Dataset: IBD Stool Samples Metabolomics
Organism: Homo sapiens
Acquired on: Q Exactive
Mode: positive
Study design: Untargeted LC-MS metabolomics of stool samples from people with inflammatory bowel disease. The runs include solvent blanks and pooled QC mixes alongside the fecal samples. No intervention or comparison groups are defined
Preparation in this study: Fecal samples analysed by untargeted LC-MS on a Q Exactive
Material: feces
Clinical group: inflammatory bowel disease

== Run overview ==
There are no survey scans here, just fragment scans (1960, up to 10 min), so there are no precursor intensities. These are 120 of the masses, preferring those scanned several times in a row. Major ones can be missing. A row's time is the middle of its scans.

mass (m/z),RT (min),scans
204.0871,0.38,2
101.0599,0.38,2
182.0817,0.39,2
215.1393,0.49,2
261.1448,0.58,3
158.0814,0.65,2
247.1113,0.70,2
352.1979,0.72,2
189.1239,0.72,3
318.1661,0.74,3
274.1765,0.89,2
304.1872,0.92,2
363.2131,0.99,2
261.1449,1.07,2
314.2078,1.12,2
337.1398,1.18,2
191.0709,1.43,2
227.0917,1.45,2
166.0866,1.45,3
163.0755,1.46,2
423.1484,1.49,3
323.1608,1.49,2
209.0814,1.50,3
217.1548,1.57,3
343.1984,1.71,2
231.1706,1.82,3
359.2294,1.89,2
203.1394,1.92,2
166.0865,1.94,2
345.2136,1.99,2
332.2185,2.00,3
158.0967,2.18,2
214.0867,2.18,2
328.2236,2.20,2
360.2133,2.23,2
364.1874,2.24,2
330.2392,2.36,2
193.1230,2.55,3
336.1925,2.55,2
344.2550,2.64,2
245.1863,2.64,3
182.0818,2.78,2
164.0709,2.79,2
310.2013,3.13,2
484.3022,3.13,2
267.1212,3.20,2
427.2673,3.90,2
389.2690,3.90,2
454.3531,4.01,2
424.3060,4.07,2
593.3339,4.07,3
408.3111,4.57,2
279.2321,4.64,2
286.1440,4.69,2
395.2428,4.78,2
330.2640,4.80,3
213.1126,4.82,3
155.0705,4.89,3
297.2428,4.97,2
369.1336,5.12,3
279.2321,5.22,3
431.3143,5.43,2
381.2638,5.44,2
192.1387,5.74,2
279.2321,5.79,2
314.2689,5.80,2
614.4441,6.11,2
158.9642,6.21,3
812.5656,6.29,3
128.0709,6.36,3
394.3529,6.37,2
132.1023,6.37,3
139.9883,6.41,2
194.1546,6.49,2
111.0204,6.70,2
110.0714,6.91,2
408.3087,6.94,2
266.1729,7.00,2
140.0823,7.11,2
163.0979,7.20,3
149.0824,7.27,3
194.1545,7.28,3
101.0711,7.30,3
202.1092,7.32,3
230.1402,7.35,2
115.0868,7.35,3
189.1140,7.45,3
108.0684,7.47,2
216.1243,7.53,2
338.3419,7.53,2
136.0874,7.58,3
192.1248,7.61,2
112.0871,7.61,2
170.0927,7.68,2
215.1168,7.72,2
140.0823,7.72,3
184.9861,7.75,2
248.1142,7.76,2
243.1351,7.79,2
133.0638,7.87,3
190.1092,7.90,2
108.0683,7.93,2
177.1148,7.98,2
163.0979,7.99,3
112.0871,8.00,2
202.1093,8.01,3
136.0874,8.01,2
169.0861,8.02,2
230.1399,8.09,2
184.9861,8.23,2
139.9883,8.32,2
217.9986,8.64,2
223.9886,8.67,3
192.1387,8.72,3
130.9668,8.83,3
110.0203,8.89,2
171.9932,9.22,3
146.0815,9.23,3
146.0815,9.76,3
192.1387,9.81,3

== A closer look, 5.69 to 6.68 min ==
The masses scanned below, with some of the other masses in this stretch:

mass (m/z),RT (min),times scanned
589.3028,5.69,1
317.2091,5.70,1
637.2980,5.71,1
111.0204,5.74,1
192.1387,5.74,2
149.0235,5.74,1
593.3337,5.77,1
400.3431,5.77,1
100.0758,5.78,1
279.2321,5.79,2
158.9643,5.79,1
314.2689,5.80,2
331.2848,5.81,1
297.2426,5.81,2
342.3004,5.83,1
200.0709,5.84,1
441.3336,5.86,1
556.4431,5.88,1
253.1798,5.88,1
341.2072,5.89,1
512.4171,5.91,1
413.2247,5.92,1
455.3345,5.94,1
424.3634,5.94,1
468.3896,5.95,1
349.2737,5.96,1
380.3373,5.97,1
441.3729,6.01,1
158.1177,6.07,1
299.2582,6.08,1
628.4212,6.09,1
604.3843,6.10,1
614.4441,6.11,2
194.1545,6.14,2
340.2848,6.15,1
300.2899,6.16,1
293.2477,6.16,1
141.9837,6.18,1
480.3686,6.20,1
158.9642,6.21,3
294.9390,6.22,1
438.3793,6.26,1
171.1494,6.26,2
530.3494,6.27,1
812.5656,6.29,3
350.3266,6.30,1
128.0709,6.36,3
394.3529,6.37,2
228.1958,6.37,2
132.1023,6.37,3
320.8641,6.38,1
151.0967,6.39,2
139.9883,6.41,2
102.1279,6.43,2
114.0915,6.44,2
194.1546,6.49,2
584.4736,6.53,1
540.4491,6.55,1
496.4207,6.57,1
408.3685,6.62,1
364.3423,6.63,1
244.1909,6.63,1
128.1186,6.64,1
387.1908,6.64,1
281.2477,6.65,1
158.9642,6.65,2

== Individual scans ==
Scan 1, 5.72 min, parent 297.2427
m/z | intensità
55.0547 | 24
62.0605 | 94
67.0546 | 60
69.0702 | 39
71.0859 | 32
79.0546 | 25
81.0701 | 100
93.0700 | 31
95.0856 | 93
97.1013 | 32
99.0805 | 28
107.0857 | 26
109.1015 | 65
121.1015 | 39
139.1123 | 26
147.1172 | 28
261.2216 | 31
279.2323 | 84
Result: Peaks explained: 279.2323 C18H31O2+, 109.1015 C8H13+, 95.0856 C7H11+, 81.0701 C6H9+. Ion formula C18H33O3+; adduct and structure open.

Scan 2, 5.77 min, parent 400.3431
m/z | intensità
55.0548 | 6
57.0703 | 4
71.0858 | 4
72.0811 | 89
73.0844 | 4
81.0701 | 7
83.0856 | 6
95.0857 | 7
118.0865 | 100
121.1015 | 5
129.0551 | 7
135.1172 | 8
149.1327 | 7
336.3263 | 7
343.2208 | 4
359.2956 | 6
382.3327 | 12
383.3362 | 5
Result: Fragments: 382.3327 C23H44NO3+, 118.0865 C5H12NO2+, 72.0811 C4H10N+. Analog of 3-hydroxyheptadecanoyl valine (CCCCCCCCCCCCCCC(O)CC(=O)NC(C(=O)O)C(C)C); mass difference +14.0157, +CH2. That gives C23H45NO4 ([M+H]+). Likely change: one more CH2 (methylated form or homolog). Treat the relationship as a lead only.

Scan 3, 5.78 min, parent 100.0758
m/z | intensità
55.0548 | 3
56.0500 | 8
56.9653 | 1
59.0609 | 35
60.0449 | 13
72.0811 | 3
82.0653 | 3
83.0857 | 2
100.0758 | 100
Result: Peaks explained: 72.0811 C4H10N+, 60.0449 C2H6NO+, 56.0500 C3H6N+, 55.0548 C4H7+. Ion formula C5H10NO+; adduct and structure open.

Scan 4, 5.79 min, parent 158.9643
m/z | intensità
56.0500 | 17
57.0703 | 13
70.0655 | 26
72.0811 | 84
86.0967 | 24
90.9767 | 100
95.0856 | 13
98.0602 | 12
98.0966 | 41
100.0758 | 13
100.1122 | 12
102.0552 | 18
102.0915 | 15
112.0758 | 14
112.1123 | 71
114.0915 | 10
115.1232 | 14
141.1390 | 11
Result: No formula scored well. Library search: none.

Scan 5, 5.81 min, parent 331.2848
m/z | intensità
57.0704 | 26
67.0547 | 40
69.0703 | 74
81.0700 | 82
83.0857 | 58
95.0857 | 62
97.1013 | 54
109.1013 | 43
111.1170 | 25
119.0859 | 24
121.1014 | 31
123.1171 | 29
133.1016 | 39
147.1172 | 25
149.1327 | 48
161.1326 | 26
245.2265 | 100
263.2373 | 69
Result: Ion C19H39O4+, likely [M+H]+ of C19H38O4; structure open. Likely class: Fatty Acyls.
Structure candidates for C19H38O4 [M+H]+, most likely first: methyl 9,18-dihydroxyoctadecanoate, COC(=O)CCCCCCCC(O)CCCCCCCCCO (18%) | methyl 10,18-dihydroxyoctadecanoate, COC(=O)CCCCCCCCC(O)CCCCCCCCO (16%) | methyl 9,10-dihydroxyoctadecanoate, CCCCCCCCC(O)C(O)CCCCCCCC(=O)OC (4%) | other (62%)

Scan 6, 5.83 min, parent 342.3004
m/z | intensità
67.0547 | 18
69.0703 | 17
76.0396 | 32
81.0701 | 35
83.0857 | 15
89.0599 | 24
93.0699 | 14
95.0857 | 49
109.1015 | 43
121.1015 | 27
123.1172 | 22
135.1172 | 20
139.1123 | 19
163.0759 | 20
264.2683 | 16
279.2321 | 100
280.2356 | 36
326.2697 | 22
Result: Assigned ions: 279.2321 C18H31O2+, 109.1015 C8H13+, 95.0857 C7H11+. Ion C20H40NO3+, likely [M+H]+ of C20H39NO3; structure open.
Structure candidates for C20H39NO3 [M+H]+, most likely first: N-octadecanoyl-glycine, CCCCCCCCCCCCCCCCCC(=O)NCC(=O)O (48%) | other (52%)

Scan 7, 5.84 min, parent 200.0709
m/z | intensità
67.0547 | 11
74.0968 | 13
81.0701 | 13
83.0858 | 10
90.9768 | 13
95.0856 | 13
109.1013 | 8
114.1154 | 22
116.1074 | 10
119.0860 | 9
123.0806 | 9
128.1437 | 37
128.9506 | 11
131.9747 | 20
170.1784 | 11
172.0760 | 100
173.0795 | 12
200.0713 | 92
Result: Neutral losses: CO to 172.0760. Small ions: 123.0806 C8H11O+, 67.0547 C5H7+. No formula scored well. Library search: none.

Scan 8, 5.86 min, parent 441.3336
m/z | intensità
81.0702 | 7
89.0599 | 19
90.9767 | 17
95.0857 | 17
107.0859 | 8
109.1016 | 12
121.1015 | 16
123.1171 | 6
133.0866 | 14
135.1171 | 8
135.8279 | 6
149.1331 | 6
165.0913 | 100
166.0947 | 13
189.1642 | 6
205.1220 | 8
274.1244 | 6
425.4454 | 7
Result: Small ions: 133.0866 C6H13O3+, 121.1015 C9H13+, 109.1016 C8H13+, 95.0857 C7H11+, 89.0599 C4H9O2+. Tentative formulas, best first: C24H45N2O5+ 0.20. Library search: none.

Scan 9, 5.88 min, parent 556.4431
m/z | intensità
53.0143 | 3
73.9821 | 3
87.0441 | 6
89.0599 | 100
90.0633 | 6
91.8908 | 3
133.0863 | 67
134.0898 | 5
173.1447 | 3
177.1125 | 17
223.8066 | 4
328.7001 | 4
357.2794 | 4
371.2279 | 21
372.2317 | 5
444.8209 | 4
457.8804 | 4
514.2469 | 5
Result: Likely Octaethylene glycol monododecyl ether, CCCCCCCCCCCCOCCOCCOCCOCCOCCOCCOCCOCCO or a close isomer (C28H58O9, [M+NH4]+).

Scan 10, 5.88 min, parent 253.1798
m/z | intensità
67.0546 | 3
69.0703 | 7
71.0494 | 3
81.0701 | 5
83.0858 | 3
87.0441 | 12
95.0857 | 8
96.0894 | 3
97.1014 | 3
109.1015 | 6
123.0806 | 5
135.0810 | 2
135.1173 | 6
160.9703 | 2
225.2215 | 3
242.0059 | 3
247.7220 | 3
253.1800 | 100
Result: Ion formula C15H25O3+; adduct and structure open.

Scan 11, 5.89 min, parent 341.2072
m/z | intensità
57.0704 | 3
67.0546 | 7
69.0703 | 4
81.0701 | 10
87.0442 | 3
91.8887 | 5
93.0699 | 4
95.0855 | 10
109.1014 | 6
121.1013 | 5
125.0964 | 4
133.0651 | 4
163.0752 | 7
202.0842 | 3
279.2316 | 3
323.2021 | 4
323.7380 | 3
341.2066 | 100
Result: Tentative composition C17H29N2O5+. The call may need more than this one scan.

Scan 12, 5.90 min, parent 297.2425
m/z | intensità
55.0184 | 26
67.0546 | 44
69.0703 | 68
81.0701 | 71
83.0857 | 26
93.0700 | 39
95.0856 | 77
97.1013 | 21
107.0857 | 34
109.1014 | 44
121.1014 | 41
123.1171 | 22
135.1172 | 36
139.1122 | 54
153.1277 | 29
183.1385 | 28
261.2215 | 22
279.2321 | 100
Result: Neutral losses: H2O to 279.2321, 2 H2O to 261.2215. Assigned ions: 279.2321 C18H31O2+, 95.0856 C7H11+. Likely the lipid FA 18:2;O (C18H32O3, [M+H]+).

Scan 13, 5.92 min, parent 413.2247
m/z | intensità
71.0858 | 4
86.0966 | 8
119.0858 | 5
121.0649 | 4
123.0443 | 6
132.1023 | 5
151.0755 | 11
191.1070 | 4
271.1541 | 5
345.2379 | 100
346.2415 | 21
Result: Small ions: 132.1023 C6H14NO2+, 123.0443 C7H7O2+, 119.0858 C9H11+, 86.0966 C5H12N+. No formula scored well. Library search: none.

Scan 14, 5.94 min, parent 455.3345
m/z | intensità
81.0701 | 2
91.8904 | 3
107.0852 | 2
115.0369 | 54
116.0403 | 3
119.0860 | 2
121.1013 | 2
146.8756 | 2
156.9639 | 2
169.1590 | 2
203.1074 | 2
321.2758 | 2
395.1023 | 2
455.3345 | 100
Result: Fragment formulas: 169.1590 C11H21O+, 119.0860 C9H11+, 115.0369 C3H8NaO3+. Tentative composition C24H48NaO6+.

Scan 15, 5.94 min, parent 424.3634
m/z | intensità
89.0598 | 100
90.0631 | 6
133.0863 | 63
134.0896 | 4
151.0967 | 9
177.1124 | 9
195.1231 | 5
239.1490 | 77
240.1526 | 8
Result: Fragment formulas: 239.1490 C10H23O6+, 195.1231 C8H19O5+, 151.0967 C6H15O4+. Likely Laureth-5, CCCCCCCCCCCCOCCOCCOCCOCCOCCO or a close isomer (C22H46O6, [M+NH4]+).
Structure candidates for C22H46O6 [M+NH4]+, most likely first: Laureth-5, CCCCCCCCCCCCOCCOCCOCCOCCOCCO (49%) | CCCCCCCCCCC(C)OCCOCCOCCOCCOCCO (17%) | CCCCCCCCCC(CC)OCCOCCOCCOCCOCCO (9%) | CCCCCCCC(CCCC)OCCOCCOCCOCCOCCO (4%) | other (21%)

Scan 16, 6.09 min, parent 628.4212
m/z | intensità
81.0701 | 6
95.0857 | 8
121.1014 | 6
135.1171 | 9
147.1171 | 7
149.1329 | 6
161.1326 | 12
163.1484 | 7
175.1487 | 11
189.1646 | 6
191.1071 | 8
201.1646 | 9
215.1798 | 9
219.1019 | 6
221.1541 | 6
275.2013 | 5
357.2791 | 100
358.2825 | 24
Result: Fragments: 357.2791 C24H37O2+, 161.1326 C12H17+. Tentative composition C37H58NO7+.

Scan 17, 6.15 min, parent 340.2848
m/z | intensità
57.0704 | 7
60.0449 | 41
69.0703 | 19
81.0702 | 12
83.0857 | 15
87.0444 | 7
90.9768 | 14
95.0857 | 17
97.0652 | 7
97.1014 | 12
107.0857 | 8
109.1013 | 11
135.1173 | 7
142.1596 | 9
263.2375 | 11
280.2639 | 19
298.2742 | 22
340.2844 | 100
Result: Neutral losses: C2H2O to 298.2742, C2H4O2 to 280.2639. Fragment formulas: 298.2742 C18H36NO2+, 280.2639 C18H34NO+, 95.0857 C7H11+, 83.0857 C6H11+, 69.0703 C5H9+, 60.0449 C2H6NO+. Ion C20H38NO3+, likely [M+H]+ of C20H37NO3; structure open.

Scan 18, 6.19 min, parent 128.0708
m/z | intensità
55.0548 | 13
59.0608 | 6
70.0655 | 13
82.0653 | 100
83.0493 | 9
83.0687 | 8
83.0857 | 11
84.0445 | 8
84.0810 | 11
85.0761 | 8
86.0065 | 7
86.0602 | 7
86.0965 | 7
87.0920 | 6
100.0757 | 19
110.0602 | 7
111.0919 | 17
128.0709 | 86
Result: Assigned product ions: 100.0757 C5H10NO+, 82.0653 C5H8N+, 70.0655 C4H8N+, 55.0548 C4H7+. Ion formula C6H10NO2+; adduct and structure open.
Structure candidates, most likely first: N-Isobutyrylglycine, CC(C)C(=O)NCC(=O)O as [M+H-H2O]+ (11%) | N-butyrylglycine, CCCC(=O)NCC(=O)O as [M+H-H2O]+ (4%) | Baikiain, O=C(O)C1CC=CCN1 as [M+H]+ (3%) | other (82%)

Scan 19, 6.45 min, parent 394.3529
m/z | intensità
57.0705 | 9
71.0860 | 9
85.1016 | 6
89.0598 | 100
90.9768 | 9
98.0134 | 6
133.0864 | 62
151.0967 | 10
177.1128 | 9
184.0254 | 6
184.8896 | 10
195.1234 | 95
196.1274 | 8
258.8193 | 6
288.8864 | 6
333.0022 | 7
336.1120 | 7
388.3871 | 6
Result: Fragments: 195.1234 C8H19O5+, 151.0967 C6H15O4+. Ion C21H48NO5+, likely [M+NH4]+ of C21H44O5; structure open. Likely class: Organooxygen compounds.
Structure candidates for C21H44O5 [M+NH4]+, most likely first: 2-[2-[2-(2-tridecoxyethoxy)ethoxy]ethoxy]ethanol, CCCCCCCCCCCCCOCCOCCOCCOCCO (13%) | 2-[2-[2-(2-tridecan-7-yloxyethoxy)ethoxy]ethoxy]ethanol, CCCCCCC(CCCCCC)OCCOCCOCCOCCO (6%) | CCCCCCCCCCCC(C)OCCOCCOCCOCCO (in silico) (4%) | other (77%)

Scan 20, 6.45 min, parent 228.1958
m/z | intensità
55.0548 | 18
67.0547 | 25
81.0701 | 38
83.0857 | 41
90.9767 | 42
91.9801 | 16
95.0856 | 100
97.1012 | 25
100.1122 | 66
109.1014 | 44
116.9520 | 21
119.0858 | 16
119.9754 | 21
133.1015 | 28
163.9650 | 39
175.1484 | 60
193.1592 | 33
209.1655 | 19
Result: Assigned product ions: 175.1484 C13H19+, 109.1014 C8H13+, 100.1122 C6H14N+, 95.0856 C7H11+, 83.0857 C6H11+, 81.0701 C6H9+. Ion formula C13H26NO2+; adduct and structure open.

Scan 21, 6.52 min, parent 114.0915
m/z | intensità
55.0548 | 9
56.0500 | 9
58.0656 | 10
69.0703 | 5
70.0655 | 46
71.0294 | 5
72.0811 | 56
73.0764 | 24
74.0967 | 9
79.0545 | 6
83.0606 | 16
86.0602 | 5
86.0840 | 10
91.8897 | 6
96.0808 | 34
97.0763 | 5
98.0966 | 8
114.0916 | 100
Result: Fragments: 96.0808 C6H10N+, 72.0811 C4H10N+, 70.0655 C4H8N+. Ion formula C6H12NO+; adduct and structure open.

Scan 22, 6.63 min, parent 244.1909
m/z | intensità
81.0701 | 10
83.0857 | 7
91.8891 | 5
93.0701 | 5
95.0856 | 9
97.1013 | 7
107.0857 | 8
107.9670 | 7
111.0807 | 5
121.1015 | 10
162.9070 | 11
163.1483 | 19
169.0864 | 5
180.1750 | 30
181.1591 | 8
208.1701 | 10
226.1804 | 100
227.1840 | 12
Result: Ion C13H26NO3+, likely [M+H]+ of C13H25NO3; structure open.
Structure candidates for C13H25NO3 [M+H]+, most likely first: 13-amino-13-oxotridecanoic acid, NC(=O)CCCCCCCCCCCC(=O)O (in silico) (21%) | other (79%)

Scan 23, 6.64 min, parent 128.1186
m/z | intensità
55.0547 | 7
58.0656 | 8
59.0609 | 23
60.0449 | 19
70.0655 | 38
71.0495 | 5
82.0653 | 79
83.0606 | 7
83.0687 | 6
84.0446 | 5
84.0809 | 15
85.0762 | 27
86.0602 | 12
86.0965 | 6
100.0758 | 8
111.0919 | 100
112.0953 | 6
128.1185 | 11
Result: Fragment formulas: 111.0919 C6H11N2+, 85.0762 C4H9N2+, 82.0653 C5H8N+, 70.0655 C4H8N+. Ion C6H14N3+, likely [M+H]+ of C6H13N3; structure open.

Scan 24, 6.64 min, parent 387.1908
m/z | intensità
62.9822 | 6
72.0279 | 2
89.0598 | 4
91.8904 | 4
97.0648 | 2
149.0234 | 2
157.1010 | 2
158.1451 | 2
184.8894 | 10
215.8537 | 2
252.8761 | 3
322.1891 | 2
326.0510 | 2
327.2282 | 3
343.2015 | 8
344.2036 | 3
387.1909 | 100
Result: Neutral losses: CO2 to 343.2015. Small ions: 97.0648 C6H9O+, 89.0598 C4H9O2+. No formula scored well. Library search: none.

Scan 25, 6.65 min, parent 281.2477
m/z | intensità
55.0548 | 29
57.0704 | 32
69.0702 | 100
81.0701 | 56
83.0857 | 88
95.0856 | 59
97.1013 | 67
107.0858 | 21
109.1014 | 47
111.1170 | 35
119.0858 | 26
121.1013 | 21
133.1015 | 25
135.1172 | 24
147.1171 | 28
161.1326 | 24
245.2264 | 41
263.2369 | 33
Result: Fragments: 97.1013 C7H13+, 95.0856 C7H11+, 83.0857 C6H11+, 69.0702 C5H9+. Ion formula C18H33O2+; adduct and structure open. Likely class: Fatty Acyls.

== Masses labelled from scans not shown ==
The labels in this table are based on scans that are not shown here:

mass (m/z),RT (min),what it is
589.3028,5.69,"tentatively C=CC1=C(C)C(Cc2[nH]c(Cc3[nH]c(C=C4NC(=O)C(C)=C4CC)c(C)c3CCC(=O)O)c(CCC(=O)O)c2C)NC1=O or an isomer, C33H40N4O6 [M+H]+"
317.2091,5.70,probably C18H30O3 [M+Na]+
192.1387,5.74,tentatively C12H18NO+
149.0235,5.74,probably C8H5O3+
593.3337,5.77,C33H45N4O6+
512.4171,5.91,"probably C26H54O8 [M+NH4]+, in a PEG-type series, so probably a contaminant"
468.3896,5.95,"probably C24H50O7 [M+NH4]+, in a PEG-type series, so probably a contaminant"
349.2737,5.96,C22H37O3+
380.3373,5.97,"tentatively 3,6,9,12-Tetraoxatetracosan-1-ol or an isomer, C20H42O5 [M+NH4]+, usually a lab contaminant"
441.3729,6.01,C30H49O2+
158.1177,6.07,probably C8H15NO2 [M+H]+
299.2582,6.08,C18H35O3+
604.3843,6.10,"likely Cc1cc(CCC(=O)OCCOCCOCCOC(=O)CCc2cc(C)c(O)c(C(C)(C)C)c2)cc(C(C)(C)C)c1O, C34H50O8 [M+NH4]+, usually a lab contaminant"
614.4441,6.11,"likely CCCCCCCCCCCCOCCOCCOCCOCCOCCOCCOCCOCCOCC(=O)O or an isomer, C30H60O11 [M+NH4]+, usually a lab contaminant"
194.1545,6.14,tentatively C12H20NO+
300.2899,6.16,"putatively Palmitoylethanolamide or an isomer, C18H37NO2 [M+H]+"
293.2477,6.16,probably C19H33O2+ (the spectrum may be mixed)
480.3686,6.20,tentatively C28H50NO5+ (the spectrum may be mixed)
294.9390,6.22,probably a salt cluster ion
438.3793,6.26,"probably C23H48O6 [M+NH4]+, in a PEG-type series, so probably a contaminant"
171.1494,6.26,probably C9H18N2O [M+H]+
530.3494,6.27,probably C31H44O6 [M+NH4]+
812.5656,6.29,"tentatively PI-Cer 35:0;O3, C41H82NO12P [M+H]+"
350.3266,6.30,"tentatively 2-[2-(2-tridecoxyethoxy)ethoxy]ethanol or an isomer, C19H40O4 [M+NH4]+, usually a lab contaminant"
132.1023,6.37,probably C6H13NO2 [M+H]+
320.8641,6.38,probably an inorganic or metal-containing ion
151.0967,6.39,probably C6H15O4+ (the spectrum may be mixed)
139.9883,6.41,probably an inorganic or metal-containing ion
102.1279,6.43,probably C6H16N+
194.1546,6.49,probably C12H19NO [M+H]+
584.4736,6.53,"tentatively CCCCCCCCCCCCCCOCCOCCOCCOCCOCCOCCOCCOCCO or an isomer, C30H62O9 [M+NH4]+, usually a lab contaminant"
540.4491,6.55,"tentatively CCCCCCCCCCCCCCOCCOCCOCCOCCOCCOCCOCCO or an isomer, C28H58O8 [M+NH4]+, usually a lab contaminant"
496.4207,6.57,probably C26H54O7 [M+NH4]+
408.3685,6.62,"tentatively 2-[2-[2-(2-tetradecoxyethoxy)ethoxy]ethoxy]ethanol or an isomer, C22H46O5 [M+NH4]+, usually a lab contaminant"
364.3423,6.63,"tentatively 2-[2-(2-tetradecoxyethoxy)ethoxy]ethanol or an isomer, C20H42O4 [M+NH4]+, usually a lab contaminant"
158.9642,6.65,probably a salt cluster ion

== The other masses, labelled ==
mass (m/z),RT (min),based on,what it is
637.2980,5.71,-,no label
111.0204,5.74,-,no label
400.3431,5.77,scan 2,probably C23H45NO4 [M+H]+
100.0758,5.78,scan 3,probably C5H10NO+
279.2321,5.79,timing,probably [M+H-H2O]+ of the molecule that gives 297.2426 (likely FA 18:2;O)
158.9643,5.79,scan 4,no label
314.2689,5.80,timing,probably [M+NH4]+ of the molecule that gives 297.2426 (likely FA 18:2;O)
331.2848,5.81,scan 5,probably C19H38O4 [M+H]+
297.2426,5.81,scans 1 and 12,"likely FA 18:2;O, C18H32O3 [M+H]+"
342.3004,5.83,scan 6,probably C20H39NO3 [M+H]+
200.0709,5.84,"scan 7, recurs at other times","no label (perhaps background, or a peak's tail)"
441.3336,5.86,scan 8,no label
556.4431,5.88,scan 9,"likely Octaethylene glycol monododecyl ether or an isomer, C28H58O9 [M+NH4]+, usually a lab contaminant"
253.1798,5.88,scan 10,C15H25O3+
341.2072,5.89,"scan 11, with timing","tentatively C17H29N2O5+, though it may just be [M+2Na-H]+ of the molecule that gives 297.2426 (likely FA 18:2;O)"
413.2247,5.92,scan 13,no label
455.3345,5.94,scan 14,tentatively C24H48NaO6+
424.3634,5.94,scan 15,"likely Laureth-5 or an isomer, C22H46O6 [M+NH4]+, usually a lab contaminant"
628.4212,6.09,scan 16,tentatively C37H58NO7+
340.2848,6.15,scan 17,probably C20H37NO3 [M+H]+
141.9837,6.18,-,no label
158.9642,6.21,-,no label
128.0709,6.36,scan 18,C6H10NO2+
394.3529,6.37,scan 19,"probably C21H44O5 [M+NH4]+, in a PEG-type series, so probably a contaminant"
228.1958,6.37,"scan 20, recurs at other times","C13H26NO2+ (perhaps background, or a peak's tail)"
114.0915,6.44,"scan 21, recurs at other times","C6H12NO+ (perhaps background, or a peak's tail)"
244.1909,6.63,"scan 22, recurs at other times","probably C13H25NO3 [M+H]+ (perhaps background, or a peak's tail)"
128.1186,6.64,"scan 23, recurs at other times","probably C6H13N3 [M+H]+ (perhaps background, or a peak's tail)"
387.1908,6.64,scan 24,no label
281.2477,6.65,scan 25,C18H33O2+

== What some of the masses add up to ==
- At 5.81 min, 3 masses probably come from one molecule, likely FA 18:2;O (C18H32O3): 297.2426 [M+H]+, 314.2689 [M+NH4]+ and 279.2321 [M+H-H2O]+.